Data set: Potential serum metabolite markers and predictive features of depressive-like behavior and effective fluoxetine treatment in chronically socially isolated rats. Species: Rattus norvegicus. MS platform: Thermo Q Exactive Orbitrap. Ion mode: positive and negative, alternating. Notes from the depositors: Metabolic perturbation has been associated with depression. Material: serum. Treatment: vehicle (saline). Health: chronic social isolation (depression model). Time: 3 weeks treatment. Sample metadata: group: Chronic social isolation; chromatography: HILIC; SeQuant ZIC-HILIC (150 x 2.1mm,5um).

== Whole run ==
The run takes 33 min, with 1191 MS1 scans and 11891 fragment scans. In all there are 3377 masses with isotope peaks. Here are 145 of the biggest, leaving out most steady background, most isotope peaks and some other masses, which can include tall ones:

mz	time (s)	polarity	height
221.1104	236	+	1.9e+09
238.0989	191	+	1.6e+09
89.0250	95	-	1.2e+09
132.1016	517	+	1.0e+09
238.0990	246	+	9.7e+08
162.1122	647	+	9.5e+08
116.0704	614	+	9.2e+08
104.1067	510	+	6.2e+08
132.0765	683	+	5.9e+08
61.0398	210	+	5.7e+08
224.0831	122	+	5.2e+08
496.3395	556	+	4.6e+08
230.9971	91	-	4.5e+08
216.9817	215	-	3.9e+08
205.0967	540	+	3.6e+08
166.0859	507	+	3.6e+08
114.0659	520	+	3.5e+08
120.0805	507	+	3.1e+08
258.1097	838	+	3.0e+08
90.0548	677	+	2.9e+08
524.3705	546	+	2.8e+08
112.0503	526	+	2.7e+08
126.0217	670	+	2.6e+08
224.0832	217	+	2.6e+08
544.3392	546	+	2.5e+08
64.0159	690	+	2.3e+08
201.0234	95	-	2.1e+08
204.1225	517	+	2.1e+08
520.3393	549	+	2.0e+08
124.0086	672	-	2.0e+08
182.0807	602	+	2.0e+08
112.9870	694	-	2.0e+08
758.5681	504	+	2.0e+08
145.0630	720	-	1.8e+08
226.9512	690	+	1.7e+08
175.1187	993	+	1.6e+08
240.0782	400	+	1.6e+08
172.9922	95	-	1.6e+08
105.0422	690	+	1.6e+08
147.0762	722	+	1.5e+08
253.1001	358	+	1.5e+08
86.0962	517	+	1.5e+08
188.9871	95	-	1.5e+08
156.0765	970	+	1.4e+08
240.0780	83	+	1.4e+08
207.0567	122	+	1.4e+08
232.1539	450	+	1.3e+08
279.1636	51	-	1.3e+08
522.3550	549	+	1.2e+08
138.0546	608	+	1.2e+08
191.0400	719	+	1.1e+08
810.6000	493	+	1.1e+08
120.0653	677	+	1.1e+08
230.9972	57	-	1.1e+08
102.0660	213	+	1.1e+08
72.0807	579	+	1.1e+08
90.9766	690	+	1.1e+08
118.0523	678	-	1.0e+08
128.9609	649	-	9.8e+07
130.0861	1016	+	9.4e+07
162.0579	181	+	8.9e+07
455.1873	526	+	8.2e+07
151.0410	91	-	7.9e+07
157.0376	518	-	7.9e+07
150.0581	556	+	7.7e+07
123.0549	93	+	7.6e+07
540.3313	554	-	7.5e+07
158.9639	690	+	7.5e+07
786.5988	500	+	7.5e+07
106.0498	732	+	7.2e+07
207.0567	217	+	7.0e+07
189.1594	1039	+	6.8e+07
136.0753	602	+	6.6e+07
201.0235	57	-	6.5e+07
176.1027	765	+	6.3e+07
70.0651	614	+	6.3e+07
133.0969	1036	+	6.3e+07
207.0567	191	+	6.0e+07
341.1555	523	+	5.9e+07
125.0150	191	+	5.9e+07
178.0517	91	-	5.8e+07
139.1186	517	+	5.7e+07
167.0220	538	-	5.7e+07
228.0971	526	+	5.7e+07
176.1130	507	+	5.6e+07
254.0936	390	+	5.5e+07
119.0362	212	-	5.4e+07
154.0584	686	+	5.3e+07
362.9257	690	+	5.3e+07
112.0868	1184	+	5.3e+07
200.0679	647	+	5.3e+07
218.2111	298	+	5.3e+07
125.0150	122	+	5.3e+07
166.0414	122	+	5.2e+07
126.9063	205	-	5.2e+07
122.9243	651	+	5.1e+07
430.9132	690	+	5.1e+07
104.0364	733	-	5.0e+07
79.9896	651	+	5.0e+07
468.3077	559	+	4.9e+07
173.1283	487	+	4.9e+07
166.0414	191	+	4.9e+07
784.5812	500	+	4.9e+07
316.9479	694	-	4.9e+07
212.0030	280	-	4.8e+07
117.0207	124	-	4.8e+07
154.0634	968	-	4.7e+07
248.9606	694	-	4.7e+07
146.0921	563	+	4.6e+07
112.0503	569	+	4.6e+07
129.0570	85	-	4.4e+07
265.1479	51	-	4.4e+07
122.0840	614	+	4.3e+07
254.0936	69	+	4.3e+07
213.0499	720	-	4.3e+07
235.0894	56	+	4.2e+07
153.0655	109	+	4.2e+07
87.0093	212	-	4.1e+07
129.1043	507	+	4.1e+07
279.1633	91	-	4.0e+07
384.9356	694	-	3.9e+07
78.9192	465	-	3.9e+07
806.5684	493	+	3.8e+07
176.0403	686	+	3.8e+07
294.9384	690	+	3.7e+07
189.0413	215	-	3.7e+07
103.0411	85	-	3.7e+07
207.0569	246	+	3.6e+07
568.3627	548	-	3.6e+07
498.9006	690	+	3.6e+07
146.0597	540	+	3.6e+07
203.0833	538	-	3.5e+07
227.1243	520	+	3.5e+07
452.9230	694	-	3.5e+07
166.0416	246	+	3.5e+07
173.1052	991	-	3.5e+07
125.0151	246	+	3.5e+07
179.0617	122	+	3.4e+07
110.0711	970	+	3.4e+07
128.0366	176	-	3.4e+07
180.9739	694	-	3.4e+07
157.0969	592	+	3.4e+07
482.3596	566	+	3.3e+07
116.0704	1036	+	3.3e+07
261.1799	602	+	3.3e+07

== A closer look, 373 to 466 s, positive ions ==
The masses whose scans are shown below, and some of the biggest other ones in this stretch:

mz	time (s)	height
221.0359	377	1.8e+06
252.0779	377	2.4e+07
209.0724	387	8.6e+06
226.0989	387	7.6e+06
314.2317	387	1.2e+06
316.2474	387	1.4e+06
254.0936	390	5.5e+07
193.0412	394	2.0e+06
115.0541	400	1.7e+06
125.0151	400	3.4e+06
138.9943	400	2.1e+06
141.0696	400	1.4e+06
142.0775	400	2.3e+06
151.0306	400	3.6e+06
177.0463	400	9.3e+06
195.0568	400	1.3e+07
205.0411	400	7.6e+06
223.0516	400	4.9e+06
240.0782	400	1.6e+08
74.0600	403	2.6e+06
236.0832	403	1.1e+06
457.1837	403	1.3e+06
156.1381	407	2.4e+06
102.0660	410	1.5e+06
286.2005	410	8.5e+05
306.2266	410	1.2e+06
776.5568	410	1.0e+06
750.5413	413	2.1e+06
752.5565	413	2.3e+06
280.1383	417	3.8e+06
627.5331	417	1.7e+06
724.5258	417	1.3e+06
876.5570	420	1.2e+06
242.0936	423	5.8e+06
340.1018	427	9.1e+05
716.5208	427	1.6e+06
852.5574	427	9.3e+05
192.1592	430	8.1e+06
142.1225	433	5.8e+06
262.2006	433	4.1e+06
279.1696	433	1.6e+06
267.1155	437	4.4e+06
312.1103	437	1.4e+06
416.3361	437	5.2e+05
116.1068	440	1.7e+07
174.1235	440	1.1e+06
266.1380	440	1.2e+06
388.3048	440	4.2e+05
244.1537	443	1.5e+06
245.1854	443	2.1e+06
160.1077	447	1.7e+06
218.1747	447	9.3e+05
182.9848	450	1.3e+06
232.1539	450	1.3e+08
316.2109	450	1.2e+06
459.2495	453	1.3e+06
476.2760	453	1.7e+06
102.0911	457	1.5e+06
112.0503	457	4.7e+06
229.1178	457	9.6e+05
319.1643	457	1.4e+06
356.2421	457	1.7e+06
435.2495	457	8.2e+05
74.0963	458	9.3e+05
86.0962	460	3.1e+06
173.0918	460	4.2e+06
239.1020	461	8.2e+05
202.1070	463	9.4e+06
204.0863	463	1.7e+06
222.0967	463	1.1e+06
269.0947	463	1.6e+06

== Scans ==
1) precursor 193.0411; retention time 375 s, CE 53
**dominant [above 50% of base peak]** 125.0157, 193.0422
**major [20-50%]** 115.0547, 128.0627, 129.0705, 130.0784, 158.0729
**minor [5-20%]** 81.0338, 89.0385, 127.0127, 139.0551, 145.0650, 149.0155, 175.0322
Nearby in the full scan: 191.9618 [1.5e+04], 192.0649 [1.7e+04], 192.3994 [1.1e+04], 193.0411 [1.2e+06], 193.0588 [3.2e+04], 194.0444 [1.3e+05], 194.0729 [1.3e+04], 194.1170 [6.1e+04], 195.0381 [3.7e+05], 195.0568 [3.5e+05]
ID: Composition C11H10ClO+; not identified further. Estimated probability 1.00.
Peak formulas, by exact mass: 193.0422 = precursor | 175.0322 = C11H8Cl+ (H2O lost) | 158.0729 = C11H10O+• | 149.0155 = C9H6Cl+ (C2H4O lost) | 145.0650 = C10H9O+ (CHCl lost) | 139.0551 = C11H7+ | 130.0784 = C10H10+• | 129.0705 = C10H9+ (CHClO lost) | 128.0627 = C10H8+• | 125.0157 = C7H6Cl+ (C4H4O lost) | 115.0547 = C9H7+ (C2H3ClO lost) | 89.0385 = C7H5+ (C4H5ClO lost) | 81.0338 = C5H5O+ (C6H5Cl lost)

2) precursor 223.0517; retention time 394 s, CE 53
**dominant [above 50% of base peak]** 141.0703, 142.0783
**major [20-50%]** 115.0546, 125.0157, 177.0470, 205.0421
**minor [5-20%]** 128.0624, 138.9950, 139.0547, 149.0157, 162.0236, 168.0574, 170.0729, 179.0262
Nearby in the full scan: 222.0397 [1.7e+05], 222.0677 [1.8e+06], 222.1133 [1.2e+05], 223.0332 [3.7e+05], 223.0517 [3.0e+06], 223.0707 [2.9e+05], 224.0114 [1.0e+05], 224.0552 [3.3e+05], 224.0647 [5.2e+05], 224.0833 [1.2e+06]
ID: Composition C12H12ClO2+; not identified further. Estimated probability 0.99.
Peak formulas, by exact mass: 205.0421 = C12H10ClO+ (H2O lost) | 179.0262 = C10H8ClO+ (C2H4O lost) | 177.0470 = C11H10Cl+ (CH2O2 lost) | 162.0236 = C10H7Cl+• | 149.0157 = C9H6Cl+ (C3H6O2 lost) | 142.0783 = C11H10+• | 141.0703 = C11H9+ (CH3ClO2 lost) | 139.0547 = C11H7+ | 138.9950 = C7H4ClO+ (C5H8O lost) | 128.0624 = C10H8+• | 125.0157 = C7H6Cl+ (C5H6O2 lost) | 115.0546 = C9H7+ (C3H5ClO2 lost)

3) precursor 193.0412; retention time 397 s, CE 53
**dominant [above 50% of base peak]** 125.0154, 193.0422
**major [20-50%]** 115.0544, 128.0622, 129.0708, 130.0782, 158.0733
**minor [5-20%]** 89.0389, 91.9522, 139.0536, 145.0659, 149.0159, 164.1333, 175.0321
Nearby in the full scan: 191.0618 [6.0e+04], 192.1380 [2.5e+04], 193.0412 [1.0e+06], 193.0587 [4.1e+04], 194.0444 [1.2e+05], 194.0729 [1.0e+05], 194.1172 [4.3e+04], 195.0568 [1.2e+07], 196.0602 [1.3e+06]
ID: Composition C11H10ClO+; not identified further. Estimated probability 1.00.
Peak formulas, by exact mass: 193.0422 = precursor | 175.0321 = C11H8Cl+ (H2O lost) | 158.0733 = C11H10O+• | 149.0159 = C9H6Cl+ (C2H4O lost) | 145.0659 = C10H9O+ (CHCl lost) | 130.0782 = C10H10+• | 129.0708 = C10H9+ (CHClO lost) | 128.0622 = C10H8+• | 125.0154 = C7H6Cl+ (C4H4O lost) | 115.0544 = C9H7+ (C2H3ClO lost) | 89.0389 = C7H5+ (C4H5ClO lost)

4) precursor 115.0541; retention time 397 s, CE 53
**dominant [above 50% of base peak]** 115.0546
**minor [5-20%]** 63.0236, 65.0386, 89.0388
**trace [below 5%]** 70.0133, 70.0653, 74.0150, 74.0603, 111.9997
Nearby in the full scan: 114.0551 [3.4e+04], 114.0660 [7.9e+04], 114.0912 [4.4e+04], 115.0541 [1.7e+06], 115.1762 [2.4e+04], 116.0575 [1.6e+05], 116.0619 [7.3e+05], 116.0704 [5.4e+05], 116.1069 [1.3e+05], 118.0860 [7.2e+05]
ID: Unassigned.

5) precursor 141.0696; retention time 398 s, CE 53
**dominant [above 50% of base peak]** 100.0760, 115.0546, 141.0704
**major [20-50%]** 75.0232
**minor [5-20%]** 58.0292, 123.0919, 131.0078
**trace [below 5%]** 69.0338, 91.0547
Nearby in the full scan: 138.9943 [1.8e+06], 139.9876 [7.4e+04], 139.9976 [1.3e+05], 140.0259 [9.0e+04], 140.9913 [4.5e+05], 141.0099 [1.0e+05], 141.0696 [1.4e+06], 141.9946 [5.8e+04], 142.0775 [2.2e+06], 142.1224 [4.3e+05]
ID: Appears at about the same time as scan 2, which has this ion among its fragments, so it may be a piece broken off in the ion source. Without that clue: Composition C11H9+; not identified further. Possibly formed in the source. Estimated probability 0.97.
Peak formulas, by exact mass: 141.0704 = precursor | 115.0546 = C9H7+ (C2H2 lost) | 91.0547 = C7H7+ (C4H2 lost)

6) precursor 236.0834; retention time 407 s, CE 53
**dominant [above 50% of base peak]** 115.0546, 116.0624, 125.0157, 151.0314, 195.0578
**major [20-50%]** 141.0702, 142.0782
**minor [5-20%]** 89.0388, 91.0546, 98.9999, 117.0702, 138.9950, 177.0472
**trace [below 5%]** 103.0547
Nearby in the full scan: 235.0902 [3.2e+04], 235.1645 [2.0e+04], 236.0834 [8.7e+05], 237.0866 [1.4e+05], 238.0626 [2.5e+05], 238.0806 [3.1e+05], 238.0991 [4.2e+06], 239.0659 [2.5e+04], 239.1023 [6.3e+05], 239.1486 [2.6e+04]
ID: Composition C13H15ClNO+; not identified further. Estimated probability 0.92.
Peak formulas, by exact mass: 195.0578 = C11H12ClO+ (C2H3N lost) | 177.0472 = C11H10Cl+ (C2H5NO lost) | 151.0314 = C9H8Cl+ (C4H7NO lost) | 142.0782 = C11H10+• | 141.0702 = C11H9+ (C2H6ClNO lost) | 138.9950 = C7H4ClO+ (C6H11N lost) | 125.0157 = C7H6Cl+ (C6H9NO lost) | 117.0702 = C9H9+ (C4H6ClNO lost) | 116.0624 = C9H8+• | 115.0546 = C9H7+ (C4H8ClNO lost) | 103.0547 = C8H7+ (C5H8ClNO lost) | 98.9999 = C5H4Cl+ (C8H11NO lost) | 91.0546 = C7H7+ (C6H8ClNO lost) | 89.0388 = C7H5+ (C6H10ClNO lost)

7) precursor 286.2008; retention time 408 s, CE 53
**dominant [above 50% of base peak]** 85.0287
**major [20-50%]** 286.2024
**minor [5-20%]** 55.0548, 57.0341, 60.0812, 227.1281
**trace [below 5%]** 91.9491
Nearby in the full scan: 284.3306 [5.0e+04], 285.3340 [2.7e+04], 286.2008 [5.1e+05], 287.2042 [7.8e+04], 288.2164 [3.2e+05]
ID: Level 3: CAR 8:1 | C15H27NO4 | [M+H]+. The chain is known only by its carbons and double bonds.
Peak formulas, by exact mass: 286.2024 = precursor | 227.1281 = C12H19O4+ (C3H9N lost) | 85.0287 = C4H5O2+ | 60.0812 = C3H10N+ | 57.0341 = C3H5O+ | 55.0548 = C4H7+

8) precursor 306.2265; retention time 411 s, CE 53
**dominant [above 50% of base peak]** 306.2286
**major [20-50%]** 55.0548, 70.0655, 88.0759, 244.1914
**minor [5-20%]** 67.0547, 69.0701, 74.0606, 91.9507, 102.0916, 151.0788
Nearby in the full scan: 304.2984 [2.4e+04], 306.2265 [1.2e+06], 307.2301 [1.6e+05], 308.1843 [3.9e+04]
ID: Ion formula probably C15H32NO5+. Estimated probability 0.74.
Peak formulas, by exact mass: 306.2286 = precursor | 244.1914 = C13H26NO3+ (C2H6O2 lost) | 102.0916 = C5H12NO+ | 88.0759 = C4H10NO+ | 74.0606 = C3H8NO+ | 70.0655 = C4H8N+ | 69.0701 = C5H9+ | 67.0547 = C5H7+ | 55.0548 = C4H7+

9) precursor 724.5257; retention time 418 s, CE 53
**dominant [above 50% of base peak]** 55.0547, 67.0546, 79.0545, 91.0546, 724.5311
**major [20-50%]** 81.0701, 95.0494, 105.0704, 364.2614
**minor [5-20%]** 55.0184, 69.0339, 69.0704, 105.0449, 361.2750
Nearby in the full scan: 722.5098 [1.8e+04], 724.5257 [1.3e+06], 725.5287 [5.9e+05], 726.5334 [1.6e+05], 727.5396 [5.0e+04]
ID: Composition C41H75NO7P+; not identified further. Estimated probability 0.96. Class: Glycerophospholipids.
Peak formulas, by exact mass: 724.5311 = precursor | 364.2614 = C18H39NO4P+ | 361.2750 = C23H37O3+ | 105.0704 = C8H9+ | 95.0494 = C6H7O+ | 91.0546 = C7H7+ | 81.0701 = C6H9+ | 79.0545 = C6H7+ | 69.0704 = C5H9+ | 69.0339 = C4H5O+ | 67.0546 = C5H7+ | 55.0547 = C4H7+ | 55.0184 = C3H3O+

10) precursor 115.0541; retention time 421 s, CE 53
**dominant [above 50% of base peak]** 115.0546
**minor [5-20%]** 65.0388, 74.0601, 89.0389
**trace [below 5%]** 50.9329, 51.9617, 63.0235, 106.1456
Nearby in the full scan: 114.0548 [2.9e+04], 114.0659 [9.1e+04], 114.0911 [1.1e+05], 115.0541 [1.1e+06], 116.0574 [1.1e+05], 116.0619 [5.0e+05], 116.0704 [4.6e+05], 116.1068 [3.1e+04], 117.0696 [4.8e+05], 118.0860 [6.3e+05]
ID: Composition C9H7+; not identified further. Estimated probability 0.99.
Peak formulas, by exact mass: 115.0546 = precursor | 89.0389 = C7H5+ (C2H2 lost) | 65.0388 = C5H5+ (C4H2 lost) | 63.0235 = C5H3+ (C4H4 lost)

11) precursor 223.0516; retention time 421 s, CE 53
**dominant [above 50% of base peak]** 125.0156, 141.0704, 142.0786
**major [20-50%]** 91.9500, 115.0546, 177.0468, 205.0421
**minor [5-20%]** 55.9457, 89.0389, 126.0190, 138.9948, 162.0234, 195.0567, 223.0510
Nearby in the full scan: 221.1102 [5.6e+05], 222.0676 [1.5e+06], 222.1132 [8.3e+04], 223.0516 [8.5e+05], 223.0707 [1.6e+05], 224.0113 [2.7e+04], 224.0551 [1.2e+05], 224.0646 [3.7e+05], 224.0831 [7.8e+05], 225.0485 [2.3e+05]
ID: Composition C12H12ClO2+; not identified further. Estimated probability 1.00.
Peak formulas, by exact mass: 223.0510 = precursor | 205.0421 = C12H10ClO+ (H2O lost) | 177.0468 = C11H10Cl+ (CH2O2 lost) | 162.0234 = C10H7Cl+• | 142.0786 = C11H10+• | 141.0704 = C11H9+ (CH3ClO2 lost) | 138.9948 = C7H4ClO+ (C5H8O lost) | 125.0156 = C7H6Cl+ (C5H6O2 lost) | 115.0546 = C9H7+ (C3H5ClO2 lost) | 89.0389 = C7H5+ (C5H7ClO2 lost)

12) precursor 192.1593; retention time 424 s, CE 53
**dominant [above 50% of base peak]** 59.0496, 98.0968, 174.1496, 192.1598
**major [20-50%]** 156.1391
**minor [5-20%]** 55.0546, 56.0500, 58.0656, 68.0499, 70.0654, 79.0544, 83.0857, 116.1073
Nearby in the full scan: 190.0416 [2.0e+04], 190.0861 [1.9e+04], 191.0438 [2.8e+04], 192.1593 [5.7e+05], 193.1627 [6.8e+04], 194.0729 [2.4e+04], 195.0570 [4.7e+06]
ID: [M+H]+ of Triisopropanolamine (C9H21NO3); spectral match. CC(O)CN(CC(C)O)CC(C)O No standard was run, so an isomer is possible.
Peak formulas, by exact mass: 192.1598 = precursor | 174.1496 = C9H20NO2+ (H2O lost) | 156.1391 = C9H18NO+ (2 H2O lost) | 116.1073 = C6H14NO+ (C3H8O2 lost) | 98.0968 = C6H12N+ | 79.0544 = C6H7+ | 70.0654 = C4H8N+ | 68.0499 = C4H6N+ | 59.0496 = C3H7O+ (C6H15NO2 lost) | 58.0656 = C3H8N+ (C6H14O3 lost) | 56.0500 = C3H6N+ | 55.0546 = C4H7+

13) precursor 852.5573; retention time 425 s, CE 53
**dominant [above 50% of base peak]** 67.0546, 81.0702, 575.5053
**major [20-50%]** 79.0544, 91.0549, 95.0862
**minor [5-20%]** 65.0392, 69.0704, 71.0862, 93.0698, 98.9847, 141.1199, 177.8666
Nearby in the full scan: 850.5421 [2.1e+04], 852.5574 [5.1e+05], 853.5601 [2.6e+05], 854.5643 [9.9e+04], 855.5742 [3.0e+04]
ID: Ion formula probably C43H83NO13P+. Estimated probability 0.80.
Peak formulas, by exact mass: 575.5053 = C37H67O4+ | 98.9847 = H4O4P+ | 95.0862 = C7H11+ | 93.0698 = C7H9+ | 91.0549 = C7H7+ | 81.0702 = C6H9+ | 79.0544 = C6H7+ | 71.0862 = C5H11+ | 69.0704 = C5H9+ | 67.0546 = C5H7+ | 65.0392 = C5H5+

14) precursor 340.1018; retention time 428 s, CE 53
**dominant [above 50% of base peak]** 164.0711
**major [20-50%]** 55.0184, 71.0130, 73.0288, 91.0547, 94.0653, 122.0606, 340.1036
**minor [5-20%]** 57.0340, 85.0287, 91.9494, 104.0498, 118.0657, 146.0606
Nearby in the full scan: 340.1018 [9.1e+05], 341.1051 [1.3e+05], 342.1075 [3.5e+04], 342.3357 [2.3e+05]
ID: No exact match. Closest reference: Acetaminophen glucuronide, CC(=O)Nc1ccc(OC2OC(C(=O)O)C(O)C(O)C2O)cc1 ([M+H]+ 328.1027), shifted by +12.0000 (+C). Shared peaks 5, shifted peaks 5. Ion C15H18NO8+, neutral C15H17NO8. The scaffold is a hypothesis.
Peak formulas, by exact mass: 340.1036 = precursor | 164.0711 = C9H10NO2+ (C6H8O6 lost) | 146.0606 = C9H8NO+ (C6H10O7 lost) | 122.0606 = C7H8NO+ | 104.0498 = C7H6N+ | 94.0653 = C6H8N+ | 85.0287 = C4H5O2+ | 73.0288 = C3H5O2+ | 71.0130 = C3H3O2+ | 57.0340 = C3H5O+ | 55.0184 = C3H3O+

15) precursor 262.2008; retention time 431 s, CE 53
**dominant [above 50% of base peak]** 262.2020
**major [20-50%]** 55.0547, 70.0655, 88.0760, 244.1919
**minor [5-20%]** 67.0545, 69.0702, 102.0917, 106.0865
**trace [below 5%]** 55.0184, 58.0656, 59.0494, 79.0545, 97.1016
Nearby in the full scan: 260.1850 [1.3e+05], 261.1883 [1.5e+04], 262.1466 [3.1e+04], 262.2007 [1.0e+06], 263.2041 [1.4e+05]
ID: Likely formula C13H27NO4 ([M+H]+, ion C13H28NO4+). Estimated probability 0.95. Class: Fatty Acyls.
Structure candidates for C13H27NO4 [M+H]+, most likely first: 0.15 O=C(O)CCCCCCCCN(CCO)CCO (in silico) | 0.85 none of these
Peak formulas, by exact mass: 262.2020 = precursor | 244.1919 = C13H26NO3+ (H2O lost) | 106.0865 = C4H12NO2+ (C9H16O2 lost) | 102.0917 = C5H12NO+ (C8H16O3 lost) | 97.1016 = C7H13+ (C6H15NO4 lost) | 88.0760 = C4H10NO+ (C9H18O3 lost) | 79.0545 = C6H7+ | 70.0655 = C4H8N+ (C9H20O4 lost) | 69.0702 = C5H9+ (C8H19NO4 lost) | 67.0545 = C5H7+ | 59.0494 = C3H7O+ | 58.0656 = C3H8N+ | 55.0547 = C4H7+ | 55.0184 = C3H3O+

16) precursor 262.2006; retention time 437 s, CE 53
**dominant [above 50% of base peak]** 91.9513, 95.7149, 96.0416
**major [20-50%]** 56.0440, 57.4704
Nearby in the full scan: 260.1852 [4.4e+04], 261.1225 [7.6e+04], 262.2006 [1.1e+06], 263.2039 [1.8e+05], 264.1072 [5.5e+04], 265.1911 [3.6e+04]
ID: Composition C13H28NO4+; not identified further. This scan alone may not settle the call. Some main peaks are unassigned, so the spectrum may be mixed.

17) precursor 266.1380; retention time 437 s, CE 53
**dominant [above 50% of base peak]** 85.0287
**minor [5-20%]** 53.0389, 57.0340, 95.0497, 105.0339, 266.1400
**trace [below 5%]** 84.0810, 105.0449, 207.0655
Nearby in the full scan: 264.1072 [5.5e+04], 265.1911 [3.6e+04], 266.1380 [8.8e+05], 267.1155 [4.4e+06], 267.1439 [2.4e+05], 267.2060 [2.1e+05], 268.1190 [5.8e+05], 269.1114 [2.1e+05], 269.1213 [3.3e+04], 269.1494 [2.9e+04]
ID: Composition C14H20NO4+; not identified further. Estimated probability 1.00.
Peak formulas, by exact mass: 266.1400 = precursor | 207.0655 = C11H11O4+ (C3H9N lost) | 105.0339 = C7H5O+ (C7H15NO3 lost) | 95.0497 = C6H7O+ (C8H13NO3 lost) | 85.0287 = C4H5O2+ (C10H15NO2 lost) | 84.0810 = C5H10N+ (C9H10O4 lost) | 57.0340 = C3H5O+ | 53.0389 = C4H5+

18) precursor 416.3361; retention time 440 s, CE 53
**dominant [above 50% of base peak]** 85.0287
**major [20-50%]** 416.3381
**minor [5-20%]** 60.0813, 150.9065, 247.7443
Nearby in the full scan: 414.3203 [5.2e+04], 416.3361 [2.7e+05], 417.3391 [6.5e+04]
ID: Ion formula probably C23H46NO5+. Estimated probability 0.81. Class: Fatty Acyls.
Peak formulas, by exact mass: 416.3381 = precursor | 85.0287 = C4H5O2+ | 60.0813 = C3H10N+

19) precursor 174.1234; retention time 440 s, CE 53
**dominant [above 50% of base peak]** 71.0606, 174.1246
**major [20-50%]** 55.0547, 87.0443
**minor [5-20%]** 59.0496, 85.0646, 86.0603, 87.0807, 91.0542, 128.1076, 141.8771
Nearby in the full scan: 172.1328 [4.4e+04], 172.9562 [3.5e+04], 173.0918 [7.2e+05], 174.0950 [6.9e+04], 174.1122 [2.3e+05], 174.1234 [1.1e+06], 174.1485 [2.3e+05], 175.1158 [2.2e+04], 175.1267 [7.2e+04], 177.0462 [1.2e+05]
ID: Composition C7H16N3O2+; not identified further. Estimated probability 0.97.
Peak formulas, by exact mass: 174.1246 = precursor | 87.0807 = C5H11O+ (C2H5N3O lost) | 87.0443 = C4H7O2+ (C3H9N3 lost) | 86.0603 = C4H8NO+ (C3H8N2O lost) | 85.0646 = C5H9O+ (C2H7N3O lost) | 71.0606 = C3H7N2+ (C4H9NO2 lost) | 59.0496 = C3H7O+ (C4H9N3O lost) | 55.0547 = C4H7+ (C3H9N3O2 lost)

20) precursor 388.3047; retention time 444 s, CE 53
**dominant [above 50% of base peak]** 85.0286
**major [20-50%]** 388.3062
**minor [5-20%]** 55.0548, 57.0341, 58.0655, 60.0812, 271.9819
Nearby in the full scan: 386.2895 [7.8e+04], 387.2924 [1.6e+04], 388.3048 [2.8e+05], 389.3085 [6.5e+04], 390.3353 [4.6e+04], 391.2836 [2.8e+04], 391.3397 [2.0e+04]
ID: [M+H]+ of CAR 14:0;O, C21H41NO5 (rule-based lipid annotation). Only the carbons, unsaturation and extra oxygens of the chain are known.
Peak formulas, by exact mass: 388.3062 = precursor | 85.0286 = C4H5O2+ | 60.0812 = C3H10N+ | 58.0655 = C3H8N+ | 57.0341 = C3H5O+ | 55.0548 = C4H7+

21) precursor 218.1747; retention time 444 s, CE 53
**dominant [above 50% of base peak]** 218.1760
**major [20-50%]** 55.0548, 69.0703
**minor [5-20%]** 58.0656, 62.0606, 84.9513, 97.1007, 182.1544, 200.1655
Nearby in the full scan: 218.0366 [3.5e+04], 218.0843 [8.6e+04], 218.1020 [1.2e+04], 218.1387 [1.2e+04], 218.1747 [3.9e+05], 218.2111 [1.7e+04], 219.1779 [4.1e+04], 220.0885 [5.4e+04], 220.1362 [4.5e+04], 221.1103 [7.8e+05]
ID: [M+H]+ of C11H23NO3; best candidate, uncertain: 9-(2-hydroxyethylamino)nonanoic acid, O=C(O)CCCCCCCCNCCO. Estimated probability 0.53.
Structure candidates for C11H23NO3 [M+H]+, most likely first: 0.53 9-(2-hydroxyethylamino)nonanoic acid, O=C(O)CCCCCCCCNCCO | 0.47 none of these
Peak formulas, by exact mass: 218.1760 = precursor | 200.1655 = C11H22NO2+ (H2O lost) | 182.1544 = C11H20NO+ (2 H2O lost) | 97.1007 = C7H13+ (C4H11NO3 lost) | 69.0703 = C5H9+ (C6H15NO3 lost) | 62.0606 = C2H8NO+ (C9H16O2 lost) | 58.0656 = C3H8N+ (C8H16O3 lost) | 55.0548 = C4H7+ (C7H17NO3 lost)

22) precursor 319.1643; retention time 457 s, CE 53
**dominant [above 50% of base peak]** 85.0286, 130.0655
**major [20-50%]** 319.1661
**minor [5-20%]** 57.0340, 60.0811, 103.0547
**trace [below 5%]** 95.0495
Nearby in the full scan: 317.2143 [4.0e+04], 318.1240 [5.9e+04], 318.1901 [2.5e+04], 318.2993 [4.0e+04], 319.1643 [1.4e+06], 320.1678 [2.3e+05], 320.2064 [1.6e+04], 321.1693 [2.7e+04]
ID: [M+H]+ of C17H22N2O4; best candidate, uncertain: C[N+](C)(C)CC(CC(=O)[O-])OC(=O)Cc1c[nH]c2ccccc12. Estimated probability 0.59.
Structure candidates for C17H22N2O4 [M+H]+, most likely first: 0.59 C[N+](C)(C)CC(CC(=O)[O-])OC(=O)Cc1c[nH]c2ccccc12 | 0.04 C[N+](C)(C)CC(CC(=O)[O-])OC(=O)Cn1ccc2ccccc21 (in silico) | 0.37 none of these
Peak formulas, by exact mass: 319.1661 = precursor | 130.0655 = C9H8N+ (C8H15NO4 lost) | 103.0547 = C8H7+ | 95.0495 = C6H7O+ | 85.0286 = C4H5O2+ | 60.0811 = C3H10N+ | 57.0340 = C3H5O+

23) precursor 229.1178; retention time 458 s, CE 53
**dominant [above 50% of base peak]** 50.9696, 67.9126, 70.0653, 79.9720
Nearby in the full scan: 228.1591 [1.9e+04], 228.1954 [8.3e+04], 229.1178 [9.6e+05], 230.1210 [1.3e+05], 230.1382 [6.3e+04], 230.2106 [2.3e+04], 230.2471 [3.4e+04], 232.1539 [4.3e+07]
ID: Ion formula probably C10H17N2O4+. This scan alone may not settle the call. Some main peaks are unassigned, so the spectrum may be mixed.

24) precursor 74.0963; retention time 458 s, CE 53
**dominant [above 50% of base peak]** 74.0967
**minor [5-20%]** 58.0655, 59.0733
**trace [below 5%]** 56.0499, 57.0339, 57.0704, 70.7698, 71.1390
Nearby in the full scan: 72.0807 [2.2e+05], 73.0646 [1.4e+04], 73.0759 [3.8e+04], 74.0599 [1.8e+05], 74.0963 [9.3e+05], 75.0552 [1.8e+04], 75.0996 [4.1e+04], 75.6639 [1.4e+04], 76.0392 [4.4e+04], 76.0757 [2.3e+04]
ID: Composition C4H12N+; not identified further. Estimated probability 1.00.
Peak formulas, by exact mass: 74.0967 = precursor | 58.0655 = C3H8N+ (CH4 lost) | 57.0704 = C4H9+ (NH3 lost)

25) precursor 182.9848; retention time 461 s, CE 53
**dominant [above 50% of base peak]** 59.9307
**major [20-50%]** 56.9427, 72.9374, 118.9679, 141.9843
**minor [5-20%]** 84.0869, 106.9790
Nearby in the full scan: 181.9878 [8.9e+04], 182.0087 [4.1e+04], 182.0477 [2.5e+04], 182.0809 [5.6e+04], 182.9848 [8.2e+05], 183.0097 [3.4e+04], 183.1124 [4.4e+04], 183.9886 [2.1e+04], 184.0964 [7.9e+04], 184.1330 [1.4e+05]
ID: Likely inorganic or metal-containing ion. Estimated probability 0.80.

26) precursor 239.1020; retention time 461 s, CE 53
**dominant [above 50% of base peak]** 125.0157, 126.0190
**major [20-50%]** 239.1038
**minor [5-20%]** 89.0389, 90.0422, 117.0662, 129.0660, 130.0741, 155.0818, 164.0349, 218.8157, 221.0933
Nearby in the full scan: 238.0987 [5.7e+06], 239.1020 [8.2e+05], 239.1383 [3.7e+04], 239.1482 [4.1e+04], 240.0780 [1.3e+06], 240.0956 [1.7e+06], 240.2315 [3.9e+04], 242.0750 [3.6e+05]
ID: Composition C13H17ClNO+; not identified further. What was isolated is the M+1 isotope of that ion.

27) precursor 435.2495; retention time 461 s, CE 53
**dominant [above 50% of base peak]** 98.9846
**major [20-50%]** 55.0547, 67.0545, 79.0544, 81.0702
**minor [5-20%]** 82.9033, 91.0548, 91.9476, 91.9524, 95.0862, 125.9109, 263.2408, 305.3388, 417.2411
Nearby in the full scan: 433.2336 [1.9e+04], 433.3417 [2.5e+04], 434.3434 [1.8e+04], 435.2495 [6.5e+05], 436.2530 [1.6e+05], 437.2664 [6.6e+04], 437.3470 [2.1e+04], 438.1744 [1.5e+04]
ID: Ion formula probably C21H40O7P+. Another ion of the same compound would help confirm this. Estimated probability 0.65.
Peak formulas, by exact mass: 417.2411 = C21H38O6P+ (H2O lost) | 98.9846 = H4O4P+ | 95.0862 = C7H11+ | 91.0548 = C7H7+ | 81.0702 = C6H9+ | 79.0544 = C6H7+ | 67.0545 = C5H7+ | 55.0547 = C4H7+

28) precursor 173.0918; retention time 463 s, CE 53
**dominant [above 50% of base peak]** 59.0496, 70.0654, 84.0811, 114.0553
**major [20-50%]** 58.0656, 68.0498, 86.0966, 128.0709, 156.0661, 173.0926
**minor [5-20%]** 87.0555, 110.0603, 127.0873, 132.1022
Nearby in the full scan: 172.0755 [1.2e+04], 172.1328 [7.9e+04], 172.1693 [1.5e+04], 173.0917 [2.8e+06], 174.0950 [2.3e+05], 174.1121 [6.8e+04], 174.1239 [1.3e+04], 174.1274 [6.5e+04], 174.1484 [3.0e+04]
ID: [M+H]+ of C7H12N2O3; best candidate, uncertain: prop-2-enyl (2S)-2,4-diamino-4-oxobutanoate, C=CCOC(=O)C(N)CC(N)=O. Estimated probability 0.54.
Structure candidates for C7H12N2O3 [M+H]+, most likely first: 0.54 prop-2-enyl (2S)-2,4-diamino-4-oxobutanoate, C=CCOC(=O)C(N)CC(N)=O | 0.04 4-amino-4-oxo-2-(prop-2-enylamino)butanoic acid, C=CCNC(CC(N)=O)C(=O)O | 0.42 none of these
Peak formulas, by exact mass: 173.0926 = precursor | 156.0661 = C7H10NO3+ (NH3 lost) | 128.0709 = C6H10NO2+ (CH3NO lost) | 127.0873 = C6H11N2O+ (CH2O2 lost) | 114.0553 = C5H8NO2+ (C2H5NO lost) | 110.0603 = C6H8NO+ (CH5NO2 lost) | 87.0555 = C3H7N2O+ (C4H6O2 lost) | 86.0966 = C5H12N+ (C2HNO3 lost) | 84.0811 = C5H10N+ (C2H3NO3 lost) | 70.0654 = C4H8N+ (C3H5NO3 lost) | 68.0498 = C4H6N+ (C3H7NO3 lost) | 59.0496 = C3H7O+ (C4H6N2O2 lost) | 58.0656 = C3H8N+ (C4H5NO3 lost)

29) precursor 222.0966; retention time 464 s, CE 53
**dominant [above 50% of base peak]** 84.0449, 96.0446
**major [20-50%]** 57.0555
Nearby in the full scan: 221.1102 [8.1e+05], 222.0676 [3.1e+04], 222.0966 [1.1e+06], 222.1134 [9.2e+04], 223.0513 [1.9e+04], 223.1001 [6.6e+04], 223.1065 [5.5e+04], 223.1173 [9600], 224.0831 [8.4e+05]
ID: Ion formula probably C8H16NO6+. Estimated probability 0.88.
Structure candidates for C8H15NO6 [M+H]+, most likely first: 0.06 N-Acetyl-D-Mannosamine, CC(=O)NC(C=O)C(O)C(O)C(O)CO | 0.06 CC(=O)OC(C(O)CO)C(O)C(N)C=O (in silico) | 0.06 N-acetylglucosamine, CC(=O)NC1C(O)OC(CO)C(O)C1O | 0.82 none of these
Peak formulas, by exact mass: 96.0446 = C5H6NO+ | 84.0449 = C4H6NO+ (C4H10O5 lost)

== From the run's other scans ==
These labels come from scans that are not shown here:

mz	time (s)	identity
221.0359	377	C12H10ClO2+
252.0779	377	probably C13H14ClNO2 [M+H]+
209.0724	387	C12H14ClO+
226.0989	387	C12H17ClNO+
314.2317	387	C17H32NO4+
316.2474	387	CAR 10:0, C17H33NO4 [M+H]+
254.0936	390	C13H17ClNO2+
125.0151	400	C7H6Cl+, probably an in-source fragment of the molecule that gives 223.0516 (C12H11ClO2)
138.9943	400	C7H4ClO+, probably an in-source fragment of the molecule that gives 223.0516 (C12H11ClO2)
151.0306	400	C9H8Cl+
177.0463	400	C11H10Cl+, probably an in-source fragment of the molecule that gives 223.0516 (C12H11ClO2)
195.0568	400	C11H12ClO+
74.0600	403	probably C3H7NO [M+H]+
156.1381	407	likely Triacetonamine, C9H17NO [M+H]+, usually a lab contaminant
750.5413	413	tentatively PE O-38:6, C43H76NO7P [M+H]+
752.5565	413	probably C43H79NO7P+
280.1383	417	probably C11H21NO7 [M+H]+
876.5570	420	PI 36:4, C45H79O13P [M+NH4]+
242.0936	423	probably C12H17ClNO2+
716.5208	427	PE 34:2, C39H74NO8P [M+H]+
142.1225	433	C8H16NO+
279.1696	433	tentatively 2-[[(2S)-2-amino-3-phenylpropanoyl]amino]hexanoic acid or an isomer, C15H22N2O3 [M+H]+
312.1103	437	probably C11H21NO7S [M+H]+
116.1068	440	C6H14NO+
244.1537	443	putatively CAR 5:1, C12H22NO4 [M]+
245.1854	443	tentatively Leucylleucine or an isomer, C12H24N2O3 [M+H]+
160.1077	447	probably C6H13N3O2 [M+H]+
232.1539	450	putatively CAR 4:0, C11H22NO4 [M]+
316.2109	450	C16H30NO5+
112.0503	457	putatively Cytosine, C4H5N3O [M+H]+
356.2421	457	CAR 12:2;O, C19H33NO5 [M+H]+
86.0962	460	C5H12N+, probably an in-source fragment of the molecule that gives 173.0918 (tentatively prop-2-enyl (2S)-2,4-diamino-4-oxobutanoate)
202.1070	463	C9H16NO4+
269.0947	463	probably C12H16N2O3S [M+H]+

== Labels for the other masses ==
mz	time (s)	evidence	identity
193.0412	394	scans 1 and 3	C11H10ClO+
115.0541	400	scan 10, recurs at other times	C9H7+ (perhaps background, or a peak's tail)
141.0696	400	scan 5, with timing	C11H9+, probably an in-source fragment of the molecule that gives 223.0516 (C12H11ClO2)
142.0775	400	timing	probably an in-source fragment of the molecule that gives 223.0516 (C12H11ClO2)
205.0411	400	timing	probably [M+H-H2O]+ of the molecule that gives 223.0516 (C12H11ClO2)
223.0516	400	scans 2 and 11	C12H12ClO2+, which with 240.0782, 205.0411, 125.0151, 138.9943, 141.0696, 142.0775 and 177.0463 fits [M+H]+ of C12H11ClO2
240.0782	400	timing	probably [M+NH4]+ of the molecule that gives 223.0516 (C12H11ClO2)
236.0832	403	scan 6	C13H15ClNO+
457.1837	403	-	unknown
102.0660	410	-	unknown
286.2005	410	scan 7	CAR 8:1, C15H27NO4 [M+H]+
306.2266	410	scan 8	tentatively C15H32NO5+
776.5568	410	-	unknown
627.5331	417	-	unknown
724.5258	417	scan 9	C41H75NO7P+
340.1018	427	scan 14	probably C15H17NO8 [M+H]+
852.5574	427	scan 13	tentatively C43H83NO13P+
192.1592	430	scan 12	putatively Triisopropanolamine, C9H21NO3 [M+H]+, usually a lab contaminant
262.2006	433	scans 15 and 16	probably C13H27NO4 [M+H]+
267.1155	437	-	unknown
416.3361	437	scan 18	tentatively C23H46NO5+
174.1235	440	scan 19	C7H16N3O2+
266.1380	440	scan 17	C14H20NO4+
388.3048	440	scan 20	CAR 14:0;O, C21H41NO5 [M+H]+
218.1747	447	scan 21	tentatively 9-(2-hydroxyethylamino)nonanoic acid, C11H23NO3 [M+H]+
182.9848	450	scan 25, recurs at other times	probably an inorganic or metal-containing ion (perhaps background, or a peak's tail)
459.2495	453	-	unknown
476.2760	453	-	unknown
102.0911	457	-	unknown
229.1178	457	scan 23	tentatively C10H17N2O4+ (the spectrum may be mixed)
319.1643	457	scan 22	tentatively C[N+](C)(C)CC(CC(=O)[O-])OC(=O)Cc1c[nH]c2ccccc12, C17H22N2O4 [M+H]+
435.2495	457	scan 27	tentatively C21H40O7P+
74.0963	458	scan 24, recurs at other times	C4H12N+ (perhaps background, or a peak's tail)
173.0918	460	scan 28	tentatively prop-2-enyl (2S)-2,4-diamino-4-oxobutanoate, C7H12N2O3 [M+H]+
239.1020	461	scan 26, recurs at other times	perhaps an isotope peak of C13H17ClNO+ (perhaps background, or a peak's tail)
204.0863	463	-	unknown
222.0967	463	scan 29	tentatively C8H16NO6+

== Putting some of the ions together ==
- At 400 s, 8 masses probably come from one molecule, C12H11ClO2: 223.0516 [M+H]+, 240.0782 [M+NH4]+, 205.0411 [M+H-H2O]+, 125.0151 fragment, 138.9943 fragment, 141.0696 fragment, 142.0775 fragment and 177.0463 fragment.
- At 460 s, 2 masses probably come from one molecule, tentatively prop-2-enyl (2S)-2,4-diamino-4-oxobutanoate (C7H12N2O3): 173.0918 [M+H]+ and 86.0962 fragment.